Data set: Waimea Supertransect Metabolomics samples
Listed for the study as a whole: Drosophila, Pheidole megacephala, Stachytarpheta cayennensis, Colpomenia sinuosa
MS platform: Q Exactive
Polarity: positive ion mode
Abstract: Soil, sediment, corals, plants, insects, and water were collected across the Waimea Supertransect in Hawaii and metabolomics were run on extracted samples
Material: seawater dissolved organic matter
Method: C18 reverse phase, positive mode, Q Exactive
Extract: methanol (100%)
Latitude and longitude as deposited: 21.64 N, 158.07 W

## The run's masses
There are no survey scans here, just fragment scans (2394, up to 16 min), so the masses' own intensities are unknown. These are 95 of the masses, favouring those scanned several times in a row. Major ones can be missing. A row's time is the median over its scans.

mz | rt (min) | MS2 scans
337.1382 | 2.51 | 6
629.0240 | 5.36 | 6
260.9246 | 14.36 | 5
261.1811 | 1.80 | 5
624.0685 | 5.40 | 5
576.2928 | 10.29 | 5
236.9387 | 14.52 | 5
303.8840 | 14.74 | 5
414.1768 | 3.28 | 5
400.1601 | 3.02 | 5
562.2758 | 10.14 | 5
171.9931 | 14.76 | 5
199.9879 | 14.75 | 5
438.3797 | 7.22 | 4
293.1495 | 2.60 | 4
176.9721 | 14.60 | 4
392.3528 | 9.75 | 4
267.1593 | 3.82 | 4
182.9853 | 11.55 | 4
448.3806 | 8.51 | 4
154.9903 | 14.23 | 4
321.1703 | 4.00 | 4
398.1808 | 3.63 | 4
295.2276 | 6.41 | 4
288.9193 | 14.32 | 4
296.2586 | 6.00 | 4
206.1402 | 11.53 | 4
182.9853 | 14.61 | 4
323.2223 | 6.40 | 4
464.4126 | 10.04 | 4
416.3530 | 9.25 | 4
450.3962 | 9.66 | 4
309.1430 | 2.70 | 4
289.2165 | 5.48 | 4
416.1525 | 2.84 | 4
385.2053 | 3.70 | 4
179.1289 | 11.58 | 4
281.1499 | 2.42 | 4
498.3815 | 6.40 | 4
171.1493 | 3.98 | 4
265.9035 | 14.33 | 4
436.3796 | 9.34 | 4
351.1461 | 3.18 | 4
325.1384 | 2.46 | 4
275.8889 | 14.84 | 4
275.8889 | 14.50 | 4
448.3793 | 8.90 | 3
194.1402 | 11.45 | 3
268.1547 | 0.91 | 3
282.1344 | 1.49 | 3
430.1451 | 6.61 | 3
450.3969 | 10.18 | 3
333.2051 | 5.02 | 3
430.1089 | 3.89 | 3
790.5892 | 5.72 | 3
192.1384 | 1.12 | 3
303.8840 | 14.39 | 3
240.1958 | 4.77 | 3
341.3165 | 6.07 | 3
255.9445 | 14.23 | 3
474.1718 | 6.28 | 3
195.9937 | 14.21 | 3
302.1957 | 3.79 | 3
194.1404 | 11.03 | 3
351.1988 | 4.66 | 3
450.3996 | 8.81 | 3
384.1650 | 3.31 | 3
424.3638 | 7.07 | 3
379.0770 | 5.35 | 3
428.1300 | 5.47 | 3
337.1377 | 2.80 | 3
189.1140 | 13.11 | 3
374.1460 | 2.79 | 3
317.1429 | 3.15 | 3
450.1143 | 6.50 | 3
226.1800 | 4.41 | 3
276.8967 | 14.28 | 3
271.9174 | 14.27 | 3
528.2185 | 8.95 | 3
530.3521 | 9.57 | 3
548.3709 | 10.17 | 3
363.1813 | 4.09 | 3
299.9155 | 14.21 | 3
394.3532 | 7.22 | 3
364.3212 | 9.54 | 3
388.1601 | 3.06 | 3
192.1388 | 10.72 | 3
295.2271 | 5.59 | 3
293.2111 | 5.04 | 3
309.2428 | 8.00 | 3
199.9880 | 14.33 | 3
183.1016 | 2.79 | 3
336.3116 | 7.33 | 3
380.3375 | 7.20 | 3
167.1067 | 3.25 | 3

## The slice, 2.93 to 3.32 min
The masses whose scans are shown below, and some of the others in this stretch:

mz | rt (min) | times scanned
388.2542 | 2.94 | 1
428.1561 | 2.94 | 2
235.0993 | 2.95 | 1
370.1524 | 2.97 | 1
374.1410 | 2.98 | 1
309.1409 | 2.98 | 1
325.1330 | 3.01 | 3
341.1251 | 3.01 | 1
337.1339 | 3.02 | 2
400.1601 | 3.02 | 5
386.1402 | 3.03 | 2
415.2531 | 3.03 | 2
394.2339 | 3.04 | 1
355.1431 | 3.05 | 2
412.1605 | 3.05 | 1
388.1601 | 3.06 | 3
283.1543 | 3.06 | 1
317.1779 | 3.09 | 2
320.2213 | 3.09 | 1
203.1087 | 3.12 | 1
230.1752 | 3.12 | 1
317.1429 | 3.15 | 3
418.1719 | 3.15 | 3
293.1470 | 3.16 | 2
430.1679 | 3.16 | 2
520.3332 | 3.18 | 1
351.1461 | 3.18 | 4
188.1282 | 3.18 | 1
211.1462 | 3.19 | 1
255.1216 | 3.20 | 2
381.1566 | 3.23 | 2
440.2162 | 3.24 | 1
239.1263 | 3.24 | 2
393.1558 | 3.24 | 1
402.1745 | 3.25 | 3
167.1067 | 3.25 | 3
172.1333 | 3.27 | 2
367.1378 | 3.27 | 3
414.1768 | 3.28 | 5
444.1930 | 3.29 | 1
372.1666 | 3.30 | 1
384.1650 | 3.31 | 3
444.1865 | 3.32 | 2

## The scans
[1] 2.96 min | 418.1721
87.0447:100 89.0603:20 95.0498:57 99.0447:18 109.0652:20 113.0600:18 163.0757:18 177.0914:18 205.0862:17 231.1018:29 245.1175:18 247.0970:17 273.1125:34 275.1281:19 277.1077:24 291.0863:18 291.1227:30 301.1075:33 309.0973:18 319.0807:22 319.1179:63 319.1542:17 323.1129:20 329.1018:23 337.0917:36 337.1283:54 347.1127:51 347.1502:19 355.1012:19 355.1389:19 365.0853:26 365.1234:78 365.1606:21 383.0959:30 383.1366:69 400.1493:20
Ion C18H28NO10+, likely [M+NH4]+ of C18H24O10; structure open.
Peak assignments:
383.1366: C18H23O9+ (H2O + NH3 lost)
365.1234: C18H21O8+ (2 H2O + NH3 lost)
355.1389: C17H23O8+ (CH5NO2 lost)
347.1127: C18H19O7+
337.1283: C17H21O7+
323.1129: C16H19O7+
319.1179: C17H19O6+
309.0973: C15H17O7+
301.1075: C17H17O5+
277.1077: C15H17O5+
275.1281: C16H19O4+
273.1125: C16H17O4+
245.1175: C15H17O3+
205.0862: C12H13O3+
177.0914: C11H13O2+
163.0757: C10H11O2+
113.0600: C6H9O2+
109.0652: C7H9O+
99.0447: C5H7O2+
95.0498: C6H7O+
89.0603: C4H9O2+
87.0447: C4H7O2+

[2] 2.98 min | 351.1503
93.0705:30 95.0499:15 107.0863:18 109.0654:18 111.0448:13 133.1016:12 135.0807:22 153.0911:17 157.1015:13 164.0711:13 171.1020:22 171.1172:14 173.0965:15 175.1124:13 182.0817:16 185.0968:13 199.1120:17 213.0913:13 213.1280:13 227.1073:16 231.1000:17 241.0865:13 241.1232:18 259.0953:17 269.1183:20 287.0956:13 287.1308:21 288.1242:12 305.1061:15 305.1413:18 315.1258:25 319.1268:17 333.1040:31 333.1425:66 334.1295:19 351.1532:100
Best ion formula, uncertain: C21H20FN2O2+.
Peak assignments:
351.1532: precursor
333.1425: C21H18FN2O+ (H2O lost)
319.1268: C20H16FN2O+ (CH4O lost)
315.1258: C21H17NO2+•
305.1413: C20H19NO2+•
287.1308: C20H17NO+•
287.0956: C19H13NO2+•
241.1232: C16H17O2+
227.1073: C15H15O2+
213.1280: C15H17O+
213.0913: C14H13O2+
199.1120: C14H15O+
185.0968: C13H13O+
175.1124: C12H15O+
173.0965: C12H13O+
171.1172: C13H15+
164.0711: C9H10NO2+
157.1015: C12H13+
153.0911: C9H13O2+
135.0807: C9H11O+
133.1016: C10H13+
111.0448: C6H7O2+
Structure candidates for C21H19FN2O2 [M+H]+, most likely first:
O=C(O)C1CCC(c2cc3cccnc3c(-c3cccc(F)c3)n2)CC1, p=21%
O=c1c2ccccc2nc2n1-c1ccc(F)cc1C2(O)C1CCCCC1, p=4%
something else, p=75%

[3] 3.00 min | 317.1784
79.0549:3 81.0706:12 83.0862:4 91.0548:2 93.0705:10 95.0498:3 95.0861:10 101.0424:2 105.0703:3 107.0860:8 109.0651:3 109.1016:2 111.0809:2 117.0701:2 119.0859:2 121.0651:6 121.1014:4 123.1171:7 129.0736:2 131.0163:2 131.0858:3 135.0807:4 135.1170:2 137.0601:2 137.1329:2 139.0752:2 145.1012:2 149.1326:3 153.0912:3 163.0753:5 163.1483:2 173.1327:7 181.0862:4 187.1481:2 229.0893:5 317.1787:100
Tentative formulas, best first: C16H29O4S+ 0.33. Fragments with one fitting formula: 173.1327 C13H17+, 163.1483 C12H19+, 149.1326 C11H17+, 145.1012 C11H13+, 137.1329 C10H17+, 135.1170 C10H15+, 131.0858 C10H11+, 123.1171 C9H15+, 121.1014 C9H13+, 119.0859 C9H11+, 117.0701 C9H9+, 111.0809 C7H11O+, 109.1016 C8H13+, 109.0651 C7H9O+, 107.0860 C8H11+, 105.0703 C8H9+, 95.0861 C7H11+, 95.0498 C6H7O+, 93.0705 C7H9+, 91.0548 C7H7+, 83.0862 C6H11+, 81.0706 C6H9+, 79.0549 C6H7+. Possible markers: 91.0548 (benzyl or tropylium).

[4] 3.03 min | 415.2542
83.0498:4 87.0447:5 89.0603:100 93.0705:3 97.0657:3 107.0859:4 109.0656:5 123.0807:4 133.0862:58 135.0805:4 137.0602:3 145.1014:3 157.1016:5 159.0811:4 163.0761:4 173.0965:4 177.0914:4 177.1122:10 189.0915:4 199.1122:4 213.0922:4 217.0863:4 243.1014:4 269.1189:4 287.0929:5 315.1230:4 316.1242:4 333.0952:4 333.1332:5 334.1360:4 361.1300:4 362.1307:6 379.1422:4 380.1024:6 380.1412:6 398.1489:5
Likely Nonaethylene glycol, OCCOCCOCCOCCOCCOCCOCCOCCOCCO (C18H38O10, [M+H]+). This scan alone may not settle the call.
Peak assignments:
177.1122: C8H17O4+ (piece *CCOCCOCCOCCO)
173.0965: C12H13O+
157.1016: C12H13+
133.0862: C6H13O3+ (piece *CCOCCOCCO)
109.0656: C7H9O+
89.0603: C4H9O2+ (piece *CCOCCO)
87.0447: C4H7O2+
Structure candidates for C18H38O10 [M+H]+, most likely first:
Nonaethylene glycol, OCCOCCOCCOCCOCCOCCOCCOCCOCCO, p=77%
something else, p=23%

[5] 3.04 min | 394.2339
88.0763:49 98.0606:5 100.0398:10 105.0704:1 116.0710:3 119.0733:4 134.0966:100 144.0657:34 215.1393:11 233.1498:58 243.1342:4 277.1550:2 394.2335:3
Best ion formula, uncertain: C20H32N3O5+.
Peak assignments:
394.2335: precursor
243.1342: C11H19N2O4+
233.1498: C10H21N2O4+
215.1393: C10H19N2O3+
144.0657: C6H10NO3+
134.0966: C9H12N+
100.0398: C4H6NO2+
98.0606: C5H8NO+
88.0763: C4H10NO+

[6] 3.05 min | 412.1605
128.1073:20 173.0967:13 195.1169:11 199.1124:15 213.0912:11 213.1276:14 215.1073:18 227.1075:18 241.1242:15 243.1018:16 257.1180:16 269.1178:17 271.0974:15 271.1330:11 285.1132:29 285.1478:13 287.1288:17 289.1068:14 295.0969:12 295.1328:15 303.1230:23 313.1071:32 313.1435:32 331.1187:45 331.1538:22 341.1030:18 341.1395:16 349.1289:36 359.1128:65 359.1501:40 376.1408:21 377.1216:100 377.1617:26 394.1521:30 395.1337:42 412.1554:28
The ion is C19H26NO9+.
Peak assignments:
395.1337: C19H23O9+ (NH3 lost)
394.1521: C19H24NO8+ (H2O lost)
376.1408: C19H22NO7+ (2 H2O lost)
359.1128: C19H19O7+ (2 H2O + NH3 lost)
349.1289: C18H21O7+ (CH5NO2 lost)
341.1030: C19H17O6+
331.1187: C18H19O6+
313.1071: C18H17O5+
303.1230: C17H19O5+
295.0969: C18H15O4+
287.1288: C17H19O4+
285.1132: C17H17O4+
271.1330: C17H19O3+
271.0974: C16H15O4+
269.1178: C17H17O3+
257.1180: C16H17O3+
243.1018: C15H15O3+
241.1242: C16H17O2+
227.1075: C15H15O2+
215.1073: C14H15O2+
213.1276: C15H17O+
213.0912: C14H13O2+
199.1124: C14H15O+
195.1169: C15H15+
173.0967: C12H13O+

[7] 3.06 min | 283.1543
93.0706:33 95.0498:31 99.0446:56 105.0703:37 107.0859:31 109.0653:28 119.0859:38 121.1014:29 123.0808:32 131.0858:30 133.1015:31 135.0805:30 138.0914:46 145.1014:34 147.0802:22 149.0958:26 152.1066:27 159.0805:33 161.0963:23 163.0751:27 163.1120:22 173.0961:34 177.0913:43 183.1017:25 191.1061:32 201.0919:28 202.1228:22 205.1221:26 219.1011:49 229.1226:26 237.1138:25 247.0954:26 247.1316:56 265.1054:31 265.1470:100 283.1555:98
The ion is C15H23O5+.
Peak assignments:
283.1555: precursor
237.1138: C13H17O4+ (C2H6O lost)
229.1226: C15H17O2+ (3 H2O lost)
201.0919: C13H13O2+
183.1017: C10H15O3+
177.0913: C11H13O2+
173.0961: C12H13O+
163.1120: C11H15O+
163.0751: C10H11O2+
161.0963: C11H13O+
149.0958: C10H13O+
147.0802: C10H11O+
145.1014: C11H13+
135.0805: C9H11O+
133.1015: C10H13+
131.0858: C10H11+
123.0808: C8H11O+
121.1014: C9H13+
119.0859: C9H11+
109.0653: C7H9O+
107.0859: C8H11+
105.0703: C8H9+
99.0446: C5H7O2+
95.0498: C6H7O+
93.0706: C7H9+
Structure candidates for C15H22O5 [M+H]+, most likely first:
artemisinin, CC1CCC2C(C)C(=O)OC3OC4(C)CCC1C32OO4, p=25%
CC1CCC2C(C)C(=O)OC23C2OOC(C)(CCC13)O2, p=10%
something else, p=65%

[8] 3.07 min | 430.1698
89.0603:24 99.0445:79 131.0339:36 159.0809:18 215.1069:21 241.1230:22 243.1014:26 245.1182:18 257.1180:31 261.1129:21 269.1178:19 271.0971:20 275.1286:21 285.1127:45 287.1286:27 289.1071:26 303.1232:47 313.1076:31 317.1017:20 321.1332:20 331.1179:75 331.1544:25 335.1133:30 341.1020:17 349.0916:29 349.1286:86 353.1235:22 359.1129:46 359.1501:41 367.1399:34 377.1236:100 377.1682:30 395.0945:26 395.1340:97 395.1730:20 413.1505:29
The ion is C19H28NO10+.
Peak assignments:
395.1340: C19H23O9+ (H2O + NH3 lost)
377.1682: C16H27NO9+•
377.1236: C19H21O8+ (2 H2O + NH3 lost)
367.1399: C18H23O8+ (CH5NO2 lost)
359.1129: C19H19O7+
353.1235: C17H21O8+ (C2H7NO2 lost)
349.1286: C18H21O7+
341.1020: C19H17O6+
335.1133: C17H19O7+
331.1179: C18H19O6+
313.1076: C18H17O5+
303.1232: C17H19O5+
289.1071: C16H17O5+
287.1286: C17H19O4+
285.1127: C17H17O4+
275.1286: C16H19O4+
271.0971: C16H15O4+
269.1178: C17H17O3+
261.1129: C15H17O4+
257.1180: C16H17O3+
245.1182: C15H17O3+
241.1230: C16H17O2+
215.1069: C14H15O2+
159.0809: C11H11O+
131.0339: C5H7O4+
99.0445: C5H7O2+
89.0603: C4H9O2+

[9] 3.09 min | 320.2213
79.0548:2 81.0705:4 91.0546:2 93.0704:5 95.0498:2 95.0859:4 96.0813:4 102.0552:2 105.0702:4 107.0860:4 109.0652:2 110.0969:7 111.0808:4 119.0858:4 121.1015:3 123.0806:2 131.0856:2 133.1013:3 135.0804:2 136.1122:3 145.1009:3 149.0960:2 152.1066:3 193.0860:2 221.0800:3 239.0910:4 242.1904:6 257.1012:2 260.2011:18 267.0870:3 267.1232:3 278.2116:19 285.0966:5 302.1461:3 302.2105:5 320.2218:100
Ion C19H30NO3+, likely [M+H]+ of C19H29NO3; structure open.
Peak assignments:
320.2218: precursor
278.2116: C17H28NO2+ (C2H2O lost)
260.2011: C17H26NO+ (C2H4O2 lost)
242.1904: C17H24N+ (C2H6O3 lost)
193.0860: C11H13O3+
149.0960: C10H13O+
145.1009: C11H13+
136.1122: C9H14N+
135.0804: C9H11O+
133.1013: C10H13+
131.0856: C10H11+
123.0806: C8H11O+
121.1015: C9H13+
119.0858: C9H11+
111.0808: C7H11O+
110.0969: C7H12N+
109.0652: C7H9O+
107.0860: C8H11+
105.0702: C8H9+
102.0552: C4H8NO2+
96.0813: C6H10N+
95.0859: C7H11+
95.0498: C6H7O+
93.0704: C7H9+
91.0546: C7H7+
81.0705: C6H9+
79.0548: C6H7+

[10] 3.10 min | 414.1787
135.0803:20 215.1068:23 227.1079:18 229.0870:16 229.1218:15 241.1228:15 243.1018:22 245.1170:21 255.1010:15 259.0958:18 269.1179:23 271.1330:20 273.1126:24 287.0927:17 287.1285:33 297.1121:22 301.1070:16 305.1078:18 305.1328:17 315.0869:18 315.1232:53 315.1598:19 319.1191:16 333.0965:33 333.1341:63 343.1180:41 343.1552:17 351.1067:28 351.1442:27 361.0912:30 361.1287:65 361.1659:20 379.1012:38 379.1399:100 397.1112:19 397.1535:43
Ion C19H28NO9+, likely [M+NH4]+ of C19H24O9; structure open.
Peak assignments:
379.1399: C19H23O8+ (H2O + NH3 lost)
361.1287: C19H21O7+ (2 H2O + NH3 lost)
351.1442: C18H23O7+ (CH5NO2 lost)
343.1180: C19H19O6+
333.1341: C18H21O6+
319.1191: C17H19O6+
315.1232: C18H19O5+
315.0869: C17H15O6+
287.1285: C17H19O4+
287.0927: C16H15O5+
273.1126: C16H17O4+
271.1330: C17H19O3+
269.1179: C17H17O3+
241.1228: C16H17O2+
227.1079: C15H15O2+
215.1068: C14H15O2+
135.0803: C9H11O+

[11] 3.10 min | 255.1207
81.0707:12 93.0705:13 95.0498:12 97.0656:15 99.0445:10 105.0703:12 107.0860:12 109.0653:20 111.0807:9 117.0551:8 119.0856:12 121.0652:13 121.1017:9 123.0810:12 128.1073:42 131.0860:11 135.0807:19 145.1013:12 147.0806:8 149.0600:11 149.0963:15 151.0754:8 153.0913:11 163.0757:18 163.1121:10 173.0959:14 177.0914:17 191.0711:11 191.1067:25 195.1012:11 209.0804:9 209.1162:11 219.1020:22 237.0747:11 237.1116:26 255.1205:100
Best ion formula, uncertain: C11H20NaO5+. The call may need more than this one scan.
Peak assignments:
255.1205: precursor
237.1116: C11H18NaO4+ (H2O lost)
209.1162: C10H18NaO3+ (CH2O2 lost)
177.0914: C11H13O2+
163.1121: C11H15O+
163.0757: C10H11O2+
153.0913: C9H13O2+
151.0754: C9H11O2+
149.0963: C10H13O+
149.0600: C9H9O2+
147.0806: C10H11O+
135.0807: C9H11O+
131.0860: C10H11+
123.0810: C8H11O+
121.1017: C9H13+
121.0652: C8H9O+
119.0856: C9H11+
117.0551: C5H9O3+
111.0807: C7H11O+
109.0653: C7H9O+
107.0860: C8H11+
105.0703: C8H9+
99.0445: C5H7O2+
97.0656: C6H9O+
95.0498: C6H7O+
93.0705: C7H9+
81.0707: C6H9+

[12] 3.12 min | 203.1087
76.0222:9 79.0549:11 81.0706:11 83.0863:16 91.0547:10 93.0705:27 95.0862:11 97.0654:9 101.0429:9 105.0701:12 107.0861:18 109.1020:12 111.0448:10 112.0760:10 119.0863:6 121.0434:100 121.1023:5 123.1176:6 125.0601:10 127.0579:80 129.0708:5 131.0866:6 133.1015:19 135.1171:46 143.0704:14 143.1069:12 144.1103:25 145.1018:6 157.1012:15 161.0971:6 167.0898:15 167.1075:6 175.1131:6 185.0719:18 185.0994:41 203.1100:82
Neutral losses: H2O to 185.0994. Fragments with one fitting formula: 157.1012 C12H13+, 145.1018 C11H13+, 133.1015 C10H13+, 131.0866 C10H11+, 129.0708 C10H9+, 125.0601 C7H9O2+, 123.1176 C9H15+, 121.1023 C9H13+, 119.0863 C9H11+, 111.0448 C6H7O2+, 109.1020 C8H13+, 107.0861 C8H11+, 105.0701 C8H9+, 97.0654 C6H9O+, 95.0862 C7H11+, 93.0705 C7H9+, 91.0547 C7H7+, 83.0863 C6H11+, 81.0706 C6H9+, 79.0549 C6H7+.

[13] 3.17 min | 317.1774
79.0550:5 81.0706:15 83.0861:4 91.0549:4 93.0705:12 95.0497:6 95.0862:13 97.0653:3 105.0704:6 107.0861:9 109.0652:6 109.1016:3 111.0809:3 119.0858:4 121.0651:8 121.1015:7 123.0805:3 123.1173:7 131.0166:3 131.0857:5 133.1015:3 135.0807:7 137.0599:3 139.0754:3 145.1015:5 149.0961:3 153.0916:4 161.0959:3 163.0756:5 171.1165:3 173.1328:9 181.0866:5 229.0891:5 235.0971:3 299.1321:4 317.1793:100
Tentative formulas, best first: C16H29O4S+ 0.09. Fragments with one fitting formula: 173.1328 C13H17+, 145.1015 C11H13+, 133.1015 C10H13+, 131.0857 C10H11+, 123.1173 C9H15+, 121.1015 C9H13+, 119.0858 C9H11+, 111.0809 C7H11O+, 109.1016 C8H13+, 109.0652 C7H9O+, 107.0861 C8H11+, 105.0704 C8H9+, 97.0653 C6H9O+, 95.0862 C7H11+, 95.0497 C6H7O+, 93.0705 C7H9+, 91.0549 C7H7+, 83.0861 C6H11+, 81.0706 C6H9+, 79.0550 C6H7+. Possible markers: 91.0549 (benzyl or tropylium).

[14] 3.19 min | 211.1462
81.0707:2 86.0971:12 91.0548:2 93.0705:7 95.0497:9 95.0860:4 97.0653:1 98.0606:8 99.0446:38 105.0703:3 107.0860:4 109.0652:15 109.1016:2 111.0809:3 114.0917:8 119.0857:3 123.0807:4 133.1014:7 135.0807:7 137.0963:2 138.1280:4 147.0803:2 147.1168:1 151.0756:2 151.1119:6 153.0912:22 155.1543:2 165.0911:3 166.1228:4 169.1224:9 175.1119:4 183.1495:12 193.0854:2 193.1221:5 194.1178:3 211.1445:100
Fragments with one fitting formula: 138.1280 C9H16N+, 133.1014 C10H13+, 123.0807 C8H11O+, 119.0857 C9H11+, 114.0917 C6H12NO+, 111.0809 C7H11O+, 109.1016 C8H13+, 109.0652 C7H9O+, 107.0860 C8H11+, 105.0703 C8H9+, 99.0446 C5H7O2+, 98.0606 C5H8NO+, 95.0860 C7H11+, 95.0497 C6H7O+, 93.0705 C7H9+, 86.0971 C5H12N+, 81.0707 C6H9+. Possible markers: 86.0971 (leucine or isoleucine immonium).

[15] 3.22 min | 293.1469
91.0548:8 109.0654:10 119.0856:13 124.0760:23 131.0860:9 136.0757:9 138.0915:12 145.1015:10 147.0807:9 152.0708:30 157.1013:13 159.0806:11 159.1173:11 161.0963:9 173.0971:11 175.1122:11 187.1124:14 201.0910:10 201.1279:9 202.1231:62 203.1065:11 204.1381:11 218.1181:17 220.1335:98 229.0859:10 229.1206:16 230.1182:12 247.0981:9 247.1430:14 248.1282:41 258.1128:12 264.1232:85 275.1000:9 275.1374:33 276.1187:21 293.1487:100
Best ion formula, uncertain: C13H22N2NaO4+. This scan alone may not settle the call.
Peak assignments:
293.1487: precursor
275.1374: C13H20N2NaO3+ (H2O lost)
247.1430: C12H20N2NaO2+ (CH2O2 lost)
220.1335: C13H18NO2+
218.1181: C13H16NO2+
203.1065: C13H15O2+
202.1231: C13H16NO+
201.0910: C13H13O2+
175.1122: C12H15O+
173.0971: C12H13O+
161.0963: C11H13O+
159.1173: C12H15+
159.0806: C11H11O+
157.1013: C12H13+
152.0708: C8H10NO2+
147.0807: C10H11O+
145.1015: C11H13+
138.0915: C8H12NO+
136.0757: C8H10NO+
131.0860: C10H11+
124.0760: C7H10NO+
119.0856: C9H11+
109.0654: C7H9O+
91.0548: C7H7+

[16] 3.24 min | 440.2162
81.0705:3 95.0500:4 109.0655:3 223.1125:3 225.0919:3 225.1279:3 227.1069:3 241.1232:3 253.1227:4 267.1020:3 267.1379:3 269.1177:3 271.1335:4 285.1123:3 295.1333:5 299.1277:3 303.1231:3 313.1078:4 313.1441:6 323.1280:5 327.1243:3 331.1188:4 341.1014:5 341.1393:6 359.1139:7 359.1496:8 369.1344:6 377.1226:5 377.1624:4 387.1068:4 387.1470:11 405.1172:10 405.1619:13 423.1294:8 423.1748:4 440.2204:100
Fragments with one fitting formula: 109.0655 C7H9O+, 95.0500 C6H7O+, 81.0705 C6H9+.

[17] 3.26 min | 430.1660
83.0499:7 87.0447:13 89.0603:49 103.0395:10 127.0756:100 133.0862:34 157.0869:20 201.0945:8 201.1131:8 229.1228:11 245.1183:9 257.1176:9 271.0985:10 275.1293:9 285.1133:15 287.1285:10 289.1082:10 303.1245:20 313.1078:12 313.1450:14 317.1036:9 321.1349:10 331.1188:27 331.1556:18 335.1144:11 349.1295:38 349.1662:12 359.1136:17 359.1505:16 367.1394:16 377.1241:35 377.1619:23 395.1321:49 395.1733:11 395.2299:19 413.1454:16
Tentative formulas, best first: C21H29NNaO5S+ 0.12. Fragments with one fitting formula: 157.0869 C8H13O3+, 133.0862 C6H13O3+, 127.0756 C7H11O2+, 103.0395 C4H7O3+, 89.0603 C4H9O2+, 87.0447 C4H7O2+, 83.0499 C5H7O+. Possible markers: 133.0862 (polyethylene glycol unit), 89.0603 (polyethylene glycol unit).

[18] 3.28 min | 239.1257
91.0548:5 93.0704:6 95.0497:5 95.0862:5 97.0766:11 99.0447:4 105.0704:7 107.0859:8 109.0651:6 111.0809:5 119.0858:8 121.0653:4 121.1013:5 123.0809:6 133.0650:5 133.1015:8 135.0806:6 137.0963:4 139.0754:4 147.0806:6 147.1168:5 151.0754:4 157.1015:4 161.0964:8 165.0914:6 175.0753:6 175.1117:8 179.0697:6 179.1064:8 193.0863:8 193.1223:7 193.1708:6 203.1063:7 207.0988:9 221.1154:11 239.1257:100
Best ion formula, uncertain: C11H20NaO4+. The call may need more than this one scan.
Peak assignments:
239.1257: precursor
221.1154: C11H18NaO3+ (H2O lost)
179.1064: C11H15O2+
165.0914: C10H13O2+
161.0964: C11H13O+
151.0754: C9H11O2+
147.1168: C11H15+
147.0806: C10H11O+
139.0754: C8H11O2+
137.0963: C9H13O+
135.0806: C9H11O+
133.1015: C10H13+
133.0650: C9H9O+
123.0809: C8H11O+
121.1013: C9H13+
121.0653: C8H9O+
119.0858: C9H11+
111.0809: C7H11O+
109.0651: C7H9O+
107.0859: C8H11+
105.0704: C8H9+
99.0447: C5H7O2+
95.0862: C7H11+
95.0497: C6H7O+
93.0704: C7H9+
91.0548: C7H7+

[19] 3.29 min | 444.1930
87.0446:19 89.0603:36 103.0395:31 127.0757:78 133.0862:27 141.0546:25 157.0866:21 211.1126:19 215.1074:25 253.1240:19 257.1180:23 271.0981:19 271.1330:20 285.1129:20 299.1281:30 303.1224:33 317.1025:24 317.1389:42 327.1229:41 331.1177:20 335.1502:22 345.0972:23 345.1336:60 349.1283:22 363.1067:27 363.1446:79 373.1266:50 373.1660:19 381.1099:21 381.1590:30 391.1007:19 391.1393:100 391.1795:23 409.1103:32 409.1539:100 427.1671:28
Neutral losses: NH3 to 427.1671. Fragments with one fitting formula: 157.0866 C8H13O3+, 133.0862 C6H13O3+, 127.0757 C7H11O2+, 103.0395 C4H7O3+, 89.0603 C4H9O2+, 87.0446 C4H7O2+. Possible markers: 133.0862 (polyethylene glycol unit), 89.0603 (polyethylene glycol unit).

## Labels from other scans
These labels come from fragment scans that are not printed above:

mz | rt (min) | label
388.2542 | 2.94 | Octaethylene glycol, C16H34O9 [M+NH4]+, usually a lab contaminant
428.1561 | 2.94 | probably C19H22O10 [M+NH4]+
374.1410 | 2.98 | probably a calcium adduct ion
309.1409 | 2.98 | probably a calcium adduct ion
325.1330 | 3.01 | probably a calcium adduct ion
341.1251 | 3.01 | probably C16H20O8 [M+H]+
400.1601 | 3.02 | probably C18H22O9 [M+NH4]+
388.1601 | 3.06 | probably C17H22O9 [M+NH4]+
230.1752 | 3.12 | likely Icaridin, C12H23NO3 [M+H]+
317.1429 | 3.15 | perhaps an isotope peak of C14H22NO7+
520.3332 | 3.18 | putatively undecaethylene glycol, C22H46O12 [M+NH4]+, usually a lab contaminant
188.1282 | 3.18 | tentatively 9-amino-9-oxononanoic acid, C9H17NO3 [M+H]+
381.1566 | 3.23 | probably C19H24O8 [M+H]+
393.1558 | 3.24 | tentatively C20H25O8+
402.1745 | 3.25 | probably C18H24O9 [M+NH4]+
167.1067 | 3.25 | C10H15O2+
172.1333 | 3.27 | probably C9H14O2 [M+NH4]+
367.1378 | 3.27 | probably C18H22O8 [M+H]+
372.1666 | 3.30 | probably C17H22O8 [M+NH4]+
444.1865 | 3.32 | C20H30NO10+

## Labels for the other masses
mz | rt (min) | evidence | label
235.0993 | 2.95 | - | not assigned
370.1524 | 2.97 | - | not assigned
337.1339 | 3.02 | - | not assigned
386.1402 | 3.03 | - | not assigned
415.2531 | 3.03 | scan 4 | likely Nonaethylene glycol, C18H38O10 [M+H]+, usually a lab contaminant
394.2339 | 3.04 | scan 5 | tentatively C20H32N3O5+
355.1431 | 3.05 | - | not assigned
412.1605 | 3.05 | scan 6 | C19H26NO9+
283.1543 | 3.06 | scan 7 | C15H23O5+
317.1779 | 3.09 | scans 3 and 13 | not assigned
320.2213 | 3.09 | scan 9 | probably C19H29NO3 [M+H]+
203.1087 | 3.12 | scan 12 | not assigned
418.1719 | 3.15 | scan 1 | probably C18H24O10 [M+NH4]+
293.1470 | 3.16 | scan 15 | tentatively C13H22N2NaO4+
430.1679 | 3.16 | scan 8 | C19H28NO10+
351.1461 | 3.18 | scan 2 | tentatively C21H20FN2O2+
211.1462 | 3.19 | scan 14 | not assigned
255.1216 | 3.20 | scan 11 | tentatively C11H20NaO5+
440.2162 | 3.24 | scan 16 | not assigned
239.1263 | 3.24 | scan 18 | tentatively C11H20NaO4+
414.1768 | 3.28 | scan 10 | probably C19H24O9 [M+NH4]+
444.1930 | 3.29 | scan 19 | not assigned
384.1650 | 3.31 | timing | probably [M+NH4]+ of the molecule that gives 367.1378 (C18H22O8)

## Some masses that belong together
- At 3.27 min, 2 masses probably come from one molecule, C18H22O8: 367.1378 [M+H]+ and 384.1650 [M+NH4]+.